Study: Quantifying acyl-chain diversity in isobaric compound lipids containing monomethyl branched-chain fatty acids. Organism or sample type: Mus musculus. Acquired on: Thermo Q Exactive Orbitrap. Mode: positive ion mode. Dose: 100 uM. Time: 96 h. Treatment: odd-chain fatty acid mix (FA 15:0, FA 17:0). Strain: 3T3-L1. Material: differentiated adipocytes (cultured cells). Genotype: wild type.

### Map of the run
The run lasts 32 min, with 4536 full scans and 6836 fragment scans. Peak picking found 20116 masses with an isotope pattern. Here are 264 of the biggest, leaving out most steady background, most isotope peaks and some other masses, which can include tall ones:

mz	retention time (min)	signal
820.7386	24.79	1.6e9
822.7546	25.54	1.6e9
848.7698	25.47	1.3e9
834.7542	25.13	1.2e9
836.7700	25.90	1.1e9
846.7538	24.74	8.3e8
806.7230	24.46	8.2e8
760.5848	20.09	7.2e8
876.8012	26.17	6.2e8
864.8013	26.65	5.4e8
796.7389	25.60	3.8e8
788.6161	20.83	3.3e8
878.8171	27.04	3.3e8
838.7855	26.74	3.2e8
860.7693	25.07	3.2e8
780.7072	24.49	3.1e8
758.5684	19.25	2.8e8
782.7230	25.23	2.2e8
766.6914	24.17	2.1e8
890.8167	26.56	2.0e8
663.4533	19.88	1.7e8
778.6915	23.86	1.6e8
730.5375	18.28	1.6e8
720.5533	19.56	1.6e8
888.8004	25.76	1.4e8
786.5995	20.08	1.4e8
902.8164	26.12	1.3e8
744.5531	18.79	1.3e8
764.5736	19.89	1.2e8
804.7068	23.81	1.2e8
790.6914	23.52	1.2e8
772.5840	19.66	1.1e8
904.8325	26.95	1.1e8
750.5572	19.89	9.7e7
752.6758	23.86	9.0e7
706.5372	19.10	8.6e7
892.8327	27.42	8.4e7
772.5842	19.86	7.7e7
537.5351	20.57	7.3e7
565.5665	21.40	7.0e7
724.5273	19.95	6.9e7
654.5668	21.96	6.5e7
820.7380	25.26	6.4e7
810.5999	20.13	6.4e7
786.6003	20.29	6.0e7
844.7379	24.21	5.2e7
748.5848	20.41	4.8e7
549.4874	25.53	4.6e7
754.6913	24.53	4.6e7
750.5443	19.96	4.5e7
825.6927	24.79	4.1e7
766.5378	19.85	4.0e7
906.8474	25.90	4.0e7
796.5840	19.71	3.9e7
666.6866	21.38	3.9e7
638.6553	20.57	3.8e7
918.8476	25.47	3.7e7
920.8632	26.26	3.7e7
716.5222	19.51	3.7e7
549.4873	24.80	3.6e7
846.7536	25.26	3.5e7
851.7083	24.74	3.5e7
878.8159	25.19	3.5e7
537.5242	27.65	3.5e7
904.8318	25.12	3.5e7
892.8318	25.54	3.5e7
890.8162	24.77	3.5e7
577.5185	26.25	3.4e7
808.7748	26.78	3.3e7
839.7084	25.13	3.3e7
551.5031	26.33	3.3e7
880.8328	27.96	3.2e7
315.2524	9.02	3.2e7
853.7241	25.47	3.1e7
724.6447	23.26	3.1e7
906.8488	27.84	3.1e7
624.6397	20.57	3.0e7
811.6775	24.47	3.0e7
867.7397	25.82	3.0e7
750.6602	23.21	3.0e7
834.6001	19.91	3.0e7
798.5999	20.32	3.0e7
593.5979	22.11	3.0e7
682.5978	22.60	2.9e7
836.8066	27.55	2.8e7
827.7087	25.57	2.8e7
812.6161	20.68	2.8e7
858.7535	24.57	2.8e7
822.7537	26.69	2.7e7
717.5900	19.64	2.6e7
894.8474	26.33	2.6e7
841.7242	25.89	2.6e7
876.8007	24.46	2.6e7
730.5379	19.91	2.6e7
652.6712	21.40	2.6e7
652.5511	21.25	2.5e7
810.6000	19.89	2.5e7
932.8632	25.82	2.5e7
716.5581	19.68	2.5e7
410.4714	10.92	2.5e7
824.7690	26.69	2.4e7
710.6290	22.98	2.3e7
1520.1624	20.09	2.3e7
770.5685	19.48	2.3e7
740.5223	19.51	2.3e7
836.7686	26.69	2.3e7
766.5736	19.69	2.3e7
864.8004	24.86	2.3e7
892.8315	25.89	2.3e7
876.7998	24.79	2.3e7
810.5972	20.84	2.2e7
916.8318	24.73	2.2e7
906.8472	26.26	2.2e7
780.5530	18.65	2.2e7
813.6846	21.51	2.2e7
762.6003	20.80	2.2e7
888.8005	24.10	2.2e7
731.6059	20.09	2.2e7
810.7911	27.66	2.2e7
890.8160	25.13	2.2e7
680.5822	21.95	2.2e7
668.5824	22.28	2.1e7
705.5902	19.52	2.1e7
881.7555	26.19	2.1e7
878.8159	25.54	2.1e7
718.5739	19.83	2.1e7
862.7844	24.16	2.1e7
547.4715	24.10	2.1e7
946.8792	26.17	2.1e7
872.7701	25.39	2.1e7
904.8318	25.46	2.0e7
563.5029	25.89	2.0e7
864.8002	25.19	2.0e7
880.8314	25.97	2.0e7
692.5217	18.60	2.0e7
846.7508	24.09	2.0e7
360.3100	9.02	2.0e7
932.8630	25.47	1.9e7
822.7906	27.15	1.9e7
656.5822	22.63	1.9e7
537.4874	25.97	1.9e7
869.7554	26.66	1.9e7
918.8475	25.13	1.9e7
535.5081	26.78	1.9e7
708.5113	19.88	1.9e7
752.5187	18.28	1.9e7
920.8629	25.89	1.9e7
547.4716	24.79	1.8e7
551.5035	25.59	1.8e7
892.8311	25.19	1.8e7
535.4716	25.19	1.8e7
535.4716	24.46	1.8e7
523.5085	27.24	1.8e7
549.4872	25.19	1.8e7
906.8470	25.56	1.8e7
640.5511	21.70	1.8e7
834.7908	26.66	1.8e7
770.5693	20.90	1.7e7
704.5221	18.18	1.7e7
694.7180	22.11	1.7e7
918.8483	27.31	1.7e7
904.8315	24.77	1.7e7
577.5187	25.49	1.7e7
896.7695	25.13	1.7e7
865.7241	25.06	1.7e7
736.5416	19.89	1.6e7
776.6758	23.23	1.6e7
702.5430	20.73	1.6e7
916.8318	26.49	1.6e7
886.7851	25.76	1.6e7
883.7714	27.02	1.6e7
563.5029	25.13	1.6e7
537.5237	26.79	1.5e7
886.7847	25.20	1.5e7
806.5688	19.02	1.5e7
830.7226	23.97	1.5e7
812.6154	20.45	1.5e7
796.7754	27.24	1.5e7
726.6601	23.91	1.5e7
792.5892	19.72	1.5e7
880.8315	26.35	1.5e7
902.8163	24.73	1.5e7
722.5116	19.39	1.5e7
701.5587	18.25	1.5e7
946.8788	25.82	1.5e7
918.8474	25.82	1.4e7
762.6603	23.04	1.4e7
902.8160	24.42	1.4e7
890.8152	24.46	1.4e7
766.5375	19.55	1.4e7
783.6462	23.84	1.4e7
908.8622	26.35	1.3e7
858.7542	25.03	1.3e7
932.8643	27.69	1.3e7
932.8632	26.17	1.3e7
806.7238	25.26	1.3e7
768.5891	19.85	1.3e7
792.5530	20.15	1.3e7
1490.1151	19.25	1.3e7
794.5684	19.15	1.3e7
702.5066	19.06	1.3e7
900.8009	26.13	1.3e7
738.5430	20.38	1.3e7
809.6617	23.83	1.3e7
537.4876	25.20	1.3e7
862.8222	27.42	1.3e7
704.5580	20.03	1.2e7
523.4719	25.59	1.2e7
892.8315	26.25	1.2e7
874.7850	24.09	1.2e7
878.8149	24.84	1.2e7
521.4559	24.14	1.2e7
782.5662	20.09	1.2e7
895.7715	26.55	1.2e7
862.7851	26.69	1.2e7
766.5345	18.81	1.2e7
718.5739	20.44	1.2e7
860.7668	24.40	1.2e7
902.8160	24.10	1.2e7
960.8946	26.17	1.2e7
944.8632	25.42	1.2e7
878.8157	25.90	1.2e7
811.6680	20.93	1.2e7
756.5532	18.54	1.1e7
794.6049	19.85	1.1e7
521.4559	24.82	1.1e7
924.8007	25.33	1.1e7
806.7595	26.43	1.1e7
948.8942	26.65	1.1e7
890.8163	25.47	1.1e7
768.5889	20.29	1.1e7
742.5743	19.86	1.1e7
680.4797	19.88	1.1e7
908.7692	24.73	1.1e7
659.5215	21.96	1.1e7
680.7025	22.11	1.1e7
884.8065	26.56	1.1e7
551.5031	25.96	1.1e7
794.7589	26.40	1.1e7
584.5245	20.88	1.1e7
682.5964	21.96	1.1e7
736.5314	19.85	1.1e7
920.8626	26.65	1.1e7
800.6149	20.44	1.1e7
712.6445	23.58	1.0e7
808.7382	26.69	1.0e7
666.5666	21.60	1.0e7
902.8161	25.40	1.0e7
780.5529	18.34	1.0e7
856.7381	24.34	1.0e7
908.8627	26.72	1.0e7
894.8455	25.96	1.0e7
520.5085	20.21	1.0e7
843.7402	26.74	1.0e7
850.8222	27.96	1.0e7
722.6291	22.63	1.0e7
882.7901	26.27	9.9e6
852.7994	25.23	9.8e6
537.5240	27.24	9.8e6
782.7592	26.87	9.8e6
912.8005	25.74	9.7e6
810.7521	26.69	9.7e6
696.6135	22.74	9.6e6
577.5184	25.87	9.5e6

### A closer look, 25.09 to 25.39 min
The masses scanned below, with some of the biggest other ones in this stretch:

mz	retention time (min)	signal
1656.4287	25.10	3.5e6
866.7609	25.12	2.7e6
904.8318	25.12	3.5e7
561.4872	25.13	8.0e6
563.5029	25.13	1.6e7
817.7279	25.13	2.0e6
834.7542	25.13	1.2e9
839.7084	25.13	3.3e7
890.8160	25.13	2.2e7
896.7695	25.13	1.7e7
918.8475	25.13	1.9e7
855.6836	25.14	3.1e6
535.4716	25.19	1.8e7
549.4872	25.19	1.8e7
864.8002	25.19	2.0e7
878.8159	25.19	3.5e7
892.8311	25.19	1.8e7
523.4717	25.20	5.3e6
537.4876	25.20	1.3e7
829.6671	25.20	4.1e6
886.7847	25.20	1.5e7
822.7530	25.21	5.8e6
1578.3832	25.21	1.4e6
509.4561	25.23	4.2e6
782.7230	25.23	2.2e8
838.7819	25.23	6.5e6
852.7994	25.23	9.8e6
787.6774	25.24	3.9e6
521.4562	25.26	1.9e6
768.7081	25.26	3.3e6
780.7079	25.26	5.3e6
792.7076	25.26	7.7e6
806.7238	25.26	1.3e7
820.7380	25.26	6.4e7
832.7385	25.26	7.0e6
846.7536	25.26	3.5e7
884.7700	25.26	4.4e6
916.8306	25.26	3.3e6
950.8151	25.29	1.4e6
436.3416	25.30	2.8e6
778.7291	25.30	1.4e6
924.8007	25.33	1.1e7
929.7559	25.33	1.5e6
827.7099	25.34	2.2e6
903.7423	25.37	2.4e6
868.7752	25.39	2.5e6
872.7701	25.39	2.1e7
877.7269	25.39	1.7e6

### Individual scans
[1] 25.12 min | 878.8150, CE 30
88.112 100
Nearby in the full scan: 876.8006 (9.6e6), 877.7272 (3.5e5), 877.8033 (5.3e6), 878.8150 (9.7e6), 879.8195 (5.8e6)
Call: Best ion formula, uncertain: C55H108NO6+. A better scan would help confirm this. Confidence 0.82.

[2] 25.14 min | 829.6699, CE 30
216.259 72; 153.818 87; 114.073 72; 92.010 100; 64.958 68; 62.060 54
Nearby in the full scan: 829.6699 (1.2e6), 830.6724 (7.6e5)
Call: Best ion formula, uncertain: C50H94KO6+. This ion alone may not settle the call. Much of the strong signal is not assigned to this ion.

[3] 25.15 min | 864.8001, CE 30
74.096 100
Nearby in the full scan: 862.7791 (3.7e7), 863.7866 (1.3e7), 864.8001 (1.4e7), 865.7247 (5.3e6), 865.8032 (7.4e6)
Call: Best ion formula, uncertain: C54H106NO6+. Confidence 0.81.
Annotated peaks:
  74.096: C4H12N+

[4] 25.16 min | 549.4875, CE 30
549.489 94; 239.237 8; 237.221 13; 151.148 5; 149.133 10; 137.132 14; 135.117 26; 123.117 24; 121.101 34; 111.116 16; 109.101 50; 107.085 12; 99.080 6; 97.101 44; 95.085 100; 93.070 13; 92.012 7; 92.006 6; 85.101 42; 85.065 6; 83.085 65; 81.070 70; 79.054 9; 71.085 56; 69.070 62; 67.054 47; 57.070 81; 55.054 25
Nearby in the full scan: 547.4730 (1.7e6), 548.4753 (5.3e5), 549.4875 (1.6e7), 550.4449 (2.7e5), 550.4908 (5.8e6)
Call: The ion is C35H65O4+. Confidence 1.00. Class: Glycerolipids.
Annotated peaks:
  549.489: precursor
  239.237: C16H31O+
  237.221: C16H29O+
  151.148: C11H19+
  149.133: C11H17+
  137.132: C10H17+
  135.117: C10H15+
  123.117: C9H15+
  121.101: C9H13+
  111.116: C8H15+
  109.101: C8H13+
  107.085: C8H11+
  99.080: C6H11O+
  97.101: C7H13+
  95.085: C7H11+
  93.070: C7H9+
  85.101: C6H13+
  85.065: C5H9O+
  83.085: C6H11+
  81.070: C6H9+
  79.054: C6H7+
  71.085: C5H11+
  69.070: C5H9+
  67.054: C5H7+
  57.070: C4H9+
  55.054: C4H7+

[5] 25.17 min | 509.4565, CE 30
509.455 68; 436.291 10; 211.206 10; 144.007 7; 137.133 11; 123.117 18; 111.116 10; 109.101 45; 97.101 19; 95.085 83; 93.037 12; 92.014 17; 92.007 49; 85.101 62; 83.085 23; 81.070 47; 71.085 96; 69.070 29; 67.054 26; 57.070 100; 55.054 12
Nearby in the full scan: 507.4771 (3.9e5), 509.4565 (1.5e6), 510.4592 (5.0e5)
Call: Best ion formula, uncertain: C32H61O4+.
Annotated peaks:
  509.455: precursor
  211.206: C14H27O+
  137.133: C10H17+
  123.117: C9H15+
  111.116: C8H15+
  109.101: C8H13+
  97.101: C7H13+
  95.085: C7H11+
  85.101: C6H13+
  83.085: C6H11+
  81.070: C6H9+
  71.085: C5H11+
  69.070: C5H9+
  67.054: C5H7+
  57.070: C4H9+
  55.054: C4H7+

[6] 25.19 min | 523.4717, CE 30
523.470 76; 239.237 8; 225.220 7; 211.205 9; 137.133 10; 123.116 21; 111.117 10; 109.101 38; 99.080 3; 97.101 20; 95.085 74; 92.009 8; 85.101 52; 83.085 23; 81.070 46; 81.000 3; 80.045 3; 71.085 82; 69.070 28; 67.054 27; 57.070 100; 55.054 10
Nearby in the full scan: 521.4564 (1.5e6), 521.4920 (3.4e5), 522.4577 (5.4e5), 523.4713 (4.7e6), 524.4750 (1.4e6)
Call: The ion is C33H63O4+. Confidence 1.00. Class: Glycerolipids.
Annotated peaks:
  523.470: precursor
  239.237: C16H31O+
  225.220: C15H29O+
  211.205: C14H27O+
  137.133: C10H17+
  123.116: C9H15+
  111.117: C8H15+
  109.101: C8H13+
  97.101: C7H13+
  95.085: C7H11+
  85.101: C6H13+
  83.085: C6H11+
  81.070: C6H9+
  71.085: C5H11+
  69.070: C5H9+
  67.054: C5H7+
  57.070: C4H9+
  55.054: C4H7+

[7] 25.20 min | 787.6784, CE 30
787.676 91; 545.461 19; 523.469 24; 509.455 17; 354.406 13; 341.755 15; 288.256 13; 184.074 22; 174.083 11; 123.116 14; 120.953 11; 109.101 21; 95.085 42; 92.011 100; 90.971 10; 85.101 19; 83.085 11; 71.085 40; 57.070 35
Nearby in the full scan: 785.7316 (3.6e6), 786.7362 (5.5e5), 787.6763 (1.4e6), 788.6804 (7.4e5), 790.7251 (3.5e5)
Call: Best ion formula, uncertain: C48H92NaO6+.
Annotated peaks:
  787.676: precursor
  523.469: C31H64NaO4+
  509.455: C32H61O4+
  123.116: C9H15+
  109.101: C8H13+
  95.085: C7H11+
  85.101: C6H13+
  83.085: C6H11+
  71.085: C5H11+
  57.070: C4H9+

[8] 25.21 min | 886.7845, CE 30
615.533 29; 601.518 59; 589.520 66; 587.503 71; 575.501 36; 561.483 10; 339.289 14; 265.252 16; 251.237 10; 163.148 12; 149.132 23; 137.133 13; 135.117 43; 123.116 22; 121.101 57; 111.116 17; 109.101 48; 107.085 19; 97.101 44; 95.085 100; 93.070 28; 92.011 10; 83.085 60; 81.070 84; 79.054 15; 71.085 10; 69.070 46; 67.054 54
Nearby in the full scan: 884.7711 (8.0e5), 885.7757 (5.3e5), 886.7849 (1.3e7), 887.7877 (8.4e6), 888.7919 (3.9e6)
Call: Best ion formula, uncertain: C56H104NO6+.
Annotated peaks:
  615.533: C40H71O4+
  601.518: C39H69O4+
  587.503: C38H67O4+
  575.501: C37H67O4+
  339.289: C21H39O3+
  265.252: C18H33O+
  251.237: C17H31O+
  163.148: C12H19+
  149.132: C11H17+
  137.133: C10H17+
  135.117: C10H15+
  123.116: C9H15+
  121.101: C9H13+
  111.116: C8H15+
  109.101: C8H13+
  107.085: C8H11+
  97.101: C7H13+
  95.085: C7H11+
  93.070: C7H9+
  83.085: C6H11+
  81.070: C6H9+
  79.054: C6H7+
  71.085: C5H11+
  69.070: C5H9+
  67.054: C5H7+

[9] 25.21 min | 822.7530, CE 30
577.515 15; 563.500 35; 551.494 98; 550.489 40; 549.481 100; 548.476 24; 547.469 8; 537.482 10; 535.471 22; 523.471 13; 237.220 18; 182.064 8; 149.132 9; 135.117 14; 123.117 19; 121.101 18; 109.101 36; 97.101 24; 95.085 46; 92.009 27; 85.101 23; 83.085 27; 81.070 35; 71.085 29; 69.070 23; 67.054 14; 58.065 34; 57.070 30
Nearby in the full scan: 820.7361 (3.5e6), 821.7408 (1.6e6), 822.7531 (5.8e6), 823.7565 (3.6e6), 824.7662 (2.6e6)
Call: The ion is C51H100NO6+. Confidence 0.94. Class: Glycerolipids.
Annotated peaks:
  563.500: C36H67O4+
  535.471: C34H63O4+
  523.471: C33H63O4+
  237.220: C16H29O+
  149.132: C11H17+
  135.117: C10H15+
  123.117: C9H15+
  121.101: C9H13+
  109.101: C8H13+
  97.101: C7H13+
  95.085: C7H11+
  85.101: C6H13+
  83.085: C6H11+
  81.070: C6H9+
  71.085: C5H11+
  69.070: C5H9+
  67.054: C5H7+
  57.070: C4H9+

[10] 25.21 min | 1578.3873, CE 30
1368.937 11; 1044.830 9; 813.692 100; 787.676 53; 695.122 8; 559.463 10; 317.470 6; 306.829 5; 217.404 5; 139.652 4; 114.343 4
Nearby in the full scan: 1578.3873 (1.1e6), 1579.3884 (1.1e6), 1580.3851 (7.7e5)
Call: Best ion formula, uncertain: C100H185O12+. This ion alone may not settle the call. Much of the strong signal is not assigned to this ion.

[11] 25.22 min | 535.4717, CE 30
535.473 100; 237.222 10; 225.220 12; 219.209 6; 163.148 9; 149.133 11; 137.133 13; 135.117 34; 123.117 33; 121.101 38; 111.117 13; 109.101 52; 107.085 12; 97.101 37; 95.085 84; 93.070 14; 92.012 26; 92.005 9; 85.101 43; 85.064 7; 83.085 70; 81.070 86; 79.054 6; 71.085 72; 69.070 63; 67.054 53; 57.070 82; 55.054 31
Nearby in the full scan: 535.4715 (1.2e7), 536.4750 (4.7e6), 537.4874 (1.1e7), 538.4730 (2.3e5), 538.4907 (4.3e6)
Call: The ion is C34H63O4+. Confidence 1.00. Class: Glycerolipids.
Annotated peaks:
  535.473: precursor
  237.222: C16H29O+
  163.148: C12H19+
  149.133: C11H17+
  137.133: C10H17+
  135.117: C10H15+
  123.117: C9H15+
  121.101: C9H13+
  111.117: C8H15+
  109.101: C8H13+
  107.085: C8H11+
  97.101: C7H13+
  95.085: C7H11+
  93.070: C7H9+
  85.101: C6H13+
  85.064: C5H9O+
  83.085: C6H11+
  81.070: C6H9+
  79.054: C6H7+
  71.085: C5H11+
  69.070: C5H9+
  67.054: C5H7+
  57.070: C4H9+
  55.054: C4H7+

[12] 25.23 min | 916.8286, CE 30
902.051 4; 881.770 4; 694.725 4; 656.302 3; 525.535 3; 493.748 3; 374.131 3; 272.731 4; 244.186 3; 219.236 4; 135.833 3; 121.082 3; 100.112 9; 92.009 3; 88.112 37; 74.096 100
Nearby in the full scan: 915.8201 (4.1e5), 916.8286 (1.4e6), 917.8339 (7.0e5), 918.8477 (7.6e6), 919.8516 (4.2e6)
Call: Best ion formula, uncertain: C58H110NO6+. A better scan would help confirm this. Confidence 0.83.

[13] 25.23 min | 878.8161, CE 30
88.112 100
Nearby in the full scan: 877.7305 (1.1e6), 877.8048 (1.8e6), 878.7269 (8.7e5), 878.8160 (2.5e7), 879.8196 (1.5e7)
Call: Best ion formula, uncertain: C55H108NO6+. A better scan would help confirm this. Confidence 0.88.

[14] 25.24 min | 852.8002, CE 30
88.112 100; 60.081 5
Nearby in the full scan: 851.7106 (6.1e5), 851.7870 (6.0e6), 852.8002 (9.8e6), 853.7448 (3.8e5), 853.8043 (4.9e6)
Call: Fragments with one fitting formula: 88.112 C5H14N+, 60.081 C3H10N+.

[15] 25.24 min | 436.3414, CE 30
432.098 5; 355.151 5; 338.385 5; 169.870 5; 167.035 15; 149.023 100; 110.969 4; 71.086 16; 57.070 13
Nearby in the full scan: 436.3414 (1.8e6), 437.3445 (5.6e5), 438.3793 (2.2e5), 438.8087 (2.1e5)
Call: Likely formula C26H42O4 ([M+NH4]+, ion C26H46NO4+). Confidence 0.91. Class: Benzene and substituted derivatives.
Annotated peaks:
  149.023: C8H5O3+
  71.086: C5H11+
  57.070: C4H9+
Ranked candidates for C26H42O4 [M+NH4]+:
  Dinonyl phthalate, CCCCCCCCCOC(=O)c1ccccc1C(=O)OCCCCCCCCC: 0.11
  Octyl decyl phthalate, CCCCCCCCCCOC(=O)c1ccccc1C(=O)OCCCCCCCC: 0.05
  1-O-heptyl 2-O-undecyl benzene-1,2-dicarboxylate, CCCCCCCCCCCOC(=O)c1ccccc1C(=O)OCCCCCCC: 0.04
  bis(2-ethylheptyl) benzene-1,2-dicarboxylate, CCCCCC(CC)COC(=O)c1ccccc1C(=O)OCC(CC)CCCCC: 0.03
  something else: 0.77

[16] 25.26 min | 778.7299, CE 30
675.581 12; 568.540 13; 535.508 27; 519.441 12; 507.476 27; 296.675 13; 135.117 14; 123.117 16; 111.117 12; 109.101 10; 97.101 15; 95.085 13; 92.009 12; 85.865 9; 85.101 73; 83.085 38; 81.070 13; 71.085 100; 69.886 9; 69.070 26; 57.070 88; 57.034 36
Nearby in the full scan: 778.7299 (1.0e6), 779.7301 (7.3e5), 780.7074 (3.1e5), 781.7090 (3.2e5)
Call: Best ion formula, uncertain: C49H96NO5+.
Annotated peaks:
  535.508: C35H67O3+
  507.476: C33H63O3+
  135.117: C10H15+
  123.117: C9H15+
  111.117: C8H15+
  109.101: C8H13+
  97.101: C7H13+
  95.085: C7H11+
  85.101: C6H13+
  83.085: C6H11+
  81.070: C6H9+
  71.085: C5H11+
  69.070: C5H9+
  57.070: C4H9+
  57.034: C3H5O+

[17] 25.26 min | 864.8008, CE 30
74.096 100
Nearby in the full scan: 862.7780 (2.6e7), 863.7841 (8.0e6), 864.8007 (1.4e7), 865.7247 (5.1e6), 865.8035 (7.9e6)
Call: Best ion formula, uncertain: C54H106NO6+. A better scan would help confirm this. Confidence 0.79.

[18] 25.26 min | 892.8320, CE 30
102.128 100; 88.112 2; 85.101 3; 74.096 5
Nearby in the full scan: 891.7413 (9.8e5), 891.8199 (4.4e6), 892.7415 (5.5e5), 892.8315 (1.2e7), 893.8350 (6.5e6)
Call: Best ion formula, uncertain: C56H110NO6+. Confidence 0.83.

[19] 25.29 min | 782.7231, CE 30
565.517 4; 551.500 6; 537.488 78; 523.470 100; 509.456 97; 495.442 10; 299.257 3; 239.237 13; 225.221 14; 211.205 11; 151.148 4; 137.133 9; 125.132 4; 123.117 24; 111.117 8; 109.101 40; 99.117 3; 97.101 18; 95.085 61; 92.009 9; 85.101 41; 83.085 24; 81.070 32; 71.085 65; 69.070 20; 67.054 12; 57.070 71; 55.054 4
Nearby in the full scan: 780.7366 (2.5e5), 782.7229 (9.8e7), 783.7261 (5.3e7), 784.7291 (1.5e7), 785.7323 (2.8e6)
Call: Level 3: TG 45:0 | C48H92O6 | [M+NH4]+.
Annotated peaks:
  537.488: C34H65O4+
  523.470: C33H63O4+
  509.456: C32H61O4+
  239.237: C16H31O+
  225.221: C15H29O+
  211.205: C14H27O+
  151.148: C11H19+
  137.133: C10H17+
  123.117: C9H15+
  111.117: C8H15+
  109.101: C8H13+
  97.101: C7H13+
  95.085: C7H11+
  85.101: C6H13+
  83.085: C6H11+
  81.070: C6H9+
  71.085: C5H11+
  69.070: C5H9+
  67.054: C5H7+
  57.070: C4H9+

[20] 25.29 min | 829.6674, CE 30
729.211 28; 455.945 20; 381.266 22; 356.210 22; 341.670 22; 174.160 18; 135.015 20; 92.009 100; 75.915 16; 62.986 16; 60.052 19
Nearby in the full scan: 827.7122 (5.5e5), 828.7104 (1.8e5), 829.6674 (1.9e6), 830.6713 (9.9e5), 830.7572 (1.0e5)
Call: Best ion formula, uncertain: C50H94KO6+. This ion alone may not settle the call. Much of the strong signal is not assigned to this ion.

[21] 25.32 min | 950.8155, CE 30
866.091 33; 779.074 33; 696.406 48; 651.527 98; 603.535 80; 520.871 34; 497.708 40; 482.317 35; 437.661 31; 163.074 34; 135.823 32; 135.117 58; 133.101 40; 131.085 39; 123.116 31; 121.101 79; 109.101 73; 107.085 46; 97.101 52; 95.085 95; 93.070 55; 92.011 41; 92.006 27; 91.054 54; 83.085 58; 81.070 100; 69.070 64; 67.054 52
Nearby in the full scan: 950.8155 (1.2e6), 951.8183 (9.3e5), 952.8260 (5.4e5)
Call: Best ion formula, uncertain: C61H108NO6+.
Annotated peaks:
  603.535: C39H71O4+
  482.317: C34H42O2+•
  163.074: C10H11O2+
  135.117: C10H15+
  133.101: C10H13+
  131.085: C10H11+
  123.116: C9H15+
  121.101: C9H13+
  109.101: C8H13+
  107.085: C8H11+
  97.101: C7H13+
  95.085: C7H11+
  93.070: C7H9+
  91.054: C7H7+
  83.085: C6H11+
  81.070: C6H9+
  69.070: C5H9+
  67.054: C5H7+

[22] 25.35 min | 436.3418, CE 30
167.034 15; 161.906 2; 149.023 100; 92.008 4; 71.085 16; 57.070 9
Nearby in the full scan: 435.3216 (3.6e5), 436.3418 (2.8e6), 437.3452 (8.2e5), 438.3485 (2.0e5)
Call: Likely formula C26H42O4 ([M+NH4]+, ion C26H46NO4+). Confidence 0.93. Class: Benzene and substituted derivatives.
Annotated peaks:
  167.034: C8H7O4+
  149.023: C8H5O3+
  71.085: C5H11+
  57.070: C4H9+
Ranked candidates for C26H42O4 [M+NH4]+:
  Dinonyl phthalate, CCCCCCCCCOC(=O)c1ccccc1C(=O)OCCCCCCCCC: 0.11
  Octyl decyl phthalate, CCCCCCCCCCOC(=O)c1ccccc1C(=O)OCCCCCCCC: 0.05
  1-O-heptyl 2-O-undecyl benzene-1,2-dicarboxylate, CCCCCCCCCCCOC(=O)c1ccccc1C(=O)OCCCCCCC: 0.04
  bis(2-ethylheptyl) benzene-1,2-dicarboxylate, CCCCCC(CC)COC(=O)c1ccccc1C(=O)OCC(CC)CCCCC: 0.03
  something else: 0.77

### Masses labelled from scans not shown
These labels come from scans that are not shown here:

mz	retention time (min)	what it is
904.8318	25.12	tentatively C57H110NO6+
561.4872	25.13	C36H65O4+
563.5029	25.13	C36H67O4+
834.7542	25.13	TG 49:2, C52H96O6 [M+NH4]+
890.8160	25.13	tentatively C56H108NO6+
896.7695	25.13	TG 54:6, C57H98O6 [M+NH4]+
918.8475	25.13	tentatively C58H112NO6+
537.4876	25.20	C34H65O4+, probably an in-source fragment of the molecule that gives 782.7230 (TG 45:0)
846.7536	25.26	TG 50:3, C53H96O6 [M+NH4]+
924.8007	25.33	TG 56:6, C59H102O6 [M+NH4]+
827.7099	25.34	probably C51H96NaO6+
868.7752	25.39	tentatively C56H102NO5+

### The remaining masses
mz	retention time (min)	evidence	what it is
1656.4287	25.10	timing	probably [2M+Na]+ of the molecule that gives 834.7542 (TG 49:2)
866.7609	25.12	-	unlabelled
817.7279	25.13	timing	probably [M+H]+ of the molecule that gives 834.7542 (TG 49:2)
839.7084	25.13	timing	probably [M+Na]+ of the molecule that gives 834.7542 (TG 49:2)
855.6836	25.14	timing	probably [M+K]+ of the molecule that gives 834.7542 (TG 49:2)
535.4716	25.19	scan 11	C34H63O4+
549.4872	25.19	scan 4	C35H65O4+
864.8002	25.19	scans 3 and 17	tentatively C54H106NO6+
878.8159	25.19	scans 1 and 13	tentatively C55H108NO6+
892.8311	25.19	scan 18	tentatively C56H110NO6+
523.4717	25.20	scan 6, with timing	C33H63O4+, probably an in-source fragment of the molecule that gives 782.7230 (TG 45:0)
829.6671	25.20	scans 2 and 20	tentatively C50H94KO6+ (the spectrum may be mixed)
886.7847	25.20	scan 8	tentatively C56H104NO6+
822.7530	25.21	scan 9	C51H100NO6+
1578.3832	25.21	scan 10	tentatively C100H185O12+ (the spectrum may be mixed)
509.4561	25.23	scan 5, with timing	C32H61O4+, probably an in-source fragment of the molecule that gives 782.7230 (TG 45:0)
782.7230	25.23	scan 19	TG 45:0, C48H92O6 [M+NH4]+
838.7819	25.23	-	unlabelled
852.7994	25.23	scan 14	unlabelled
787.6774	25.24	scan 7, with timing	probably [M+Na]+ of the molecule that gives 782.7230 (TG 45:0)
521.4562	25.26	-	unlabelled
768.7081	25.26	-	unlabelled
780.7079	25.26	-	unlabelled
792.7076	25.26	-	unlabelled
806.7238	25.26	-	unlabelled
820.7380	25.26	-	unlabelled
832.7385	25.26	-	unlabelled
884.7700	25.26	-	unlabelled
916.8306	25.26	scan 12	tentatively C58H110NO6+
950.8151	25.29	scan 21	tentatively C61H108NO6+
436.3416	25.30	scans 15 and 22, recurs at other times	probably C26H42O4 [M+NH4]+ (perhaps background, or a peak's tail)
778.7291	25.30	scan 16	tentatively C49H96NO5+
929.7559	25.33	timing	probably [M+Na]+ of the molecule that gives 924.8007 (TG 56:6)
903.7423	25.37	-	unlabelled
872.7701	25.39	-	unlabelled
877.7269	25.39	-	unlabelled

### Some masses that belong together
- At 25.13 min, 5 masses probably come from one molecule, TG 49:2 (C52H96O6): 834.7542 [M+NH4]+, 817.7279 [M+H]+, 839.7084 [M+Na]+, 855.6836 [M+K]+ and 1656.4287 [2M+Na]+.
- At 25.23 min, 5 masses probably come from one molecule, TG 45:0 (C48H92O6): 782.7230 [M+NH4]+, 787.6774 [M+Na]+, 509.4561 fragment, 523.4717 fragment and 537.4876 fragment.
- At 25.33 min, 2 masses probably come from one molecule, TG 56:6 (C59H102O6): 924.8007 [M+NH4]+ and 929.7559 [M+Na]+.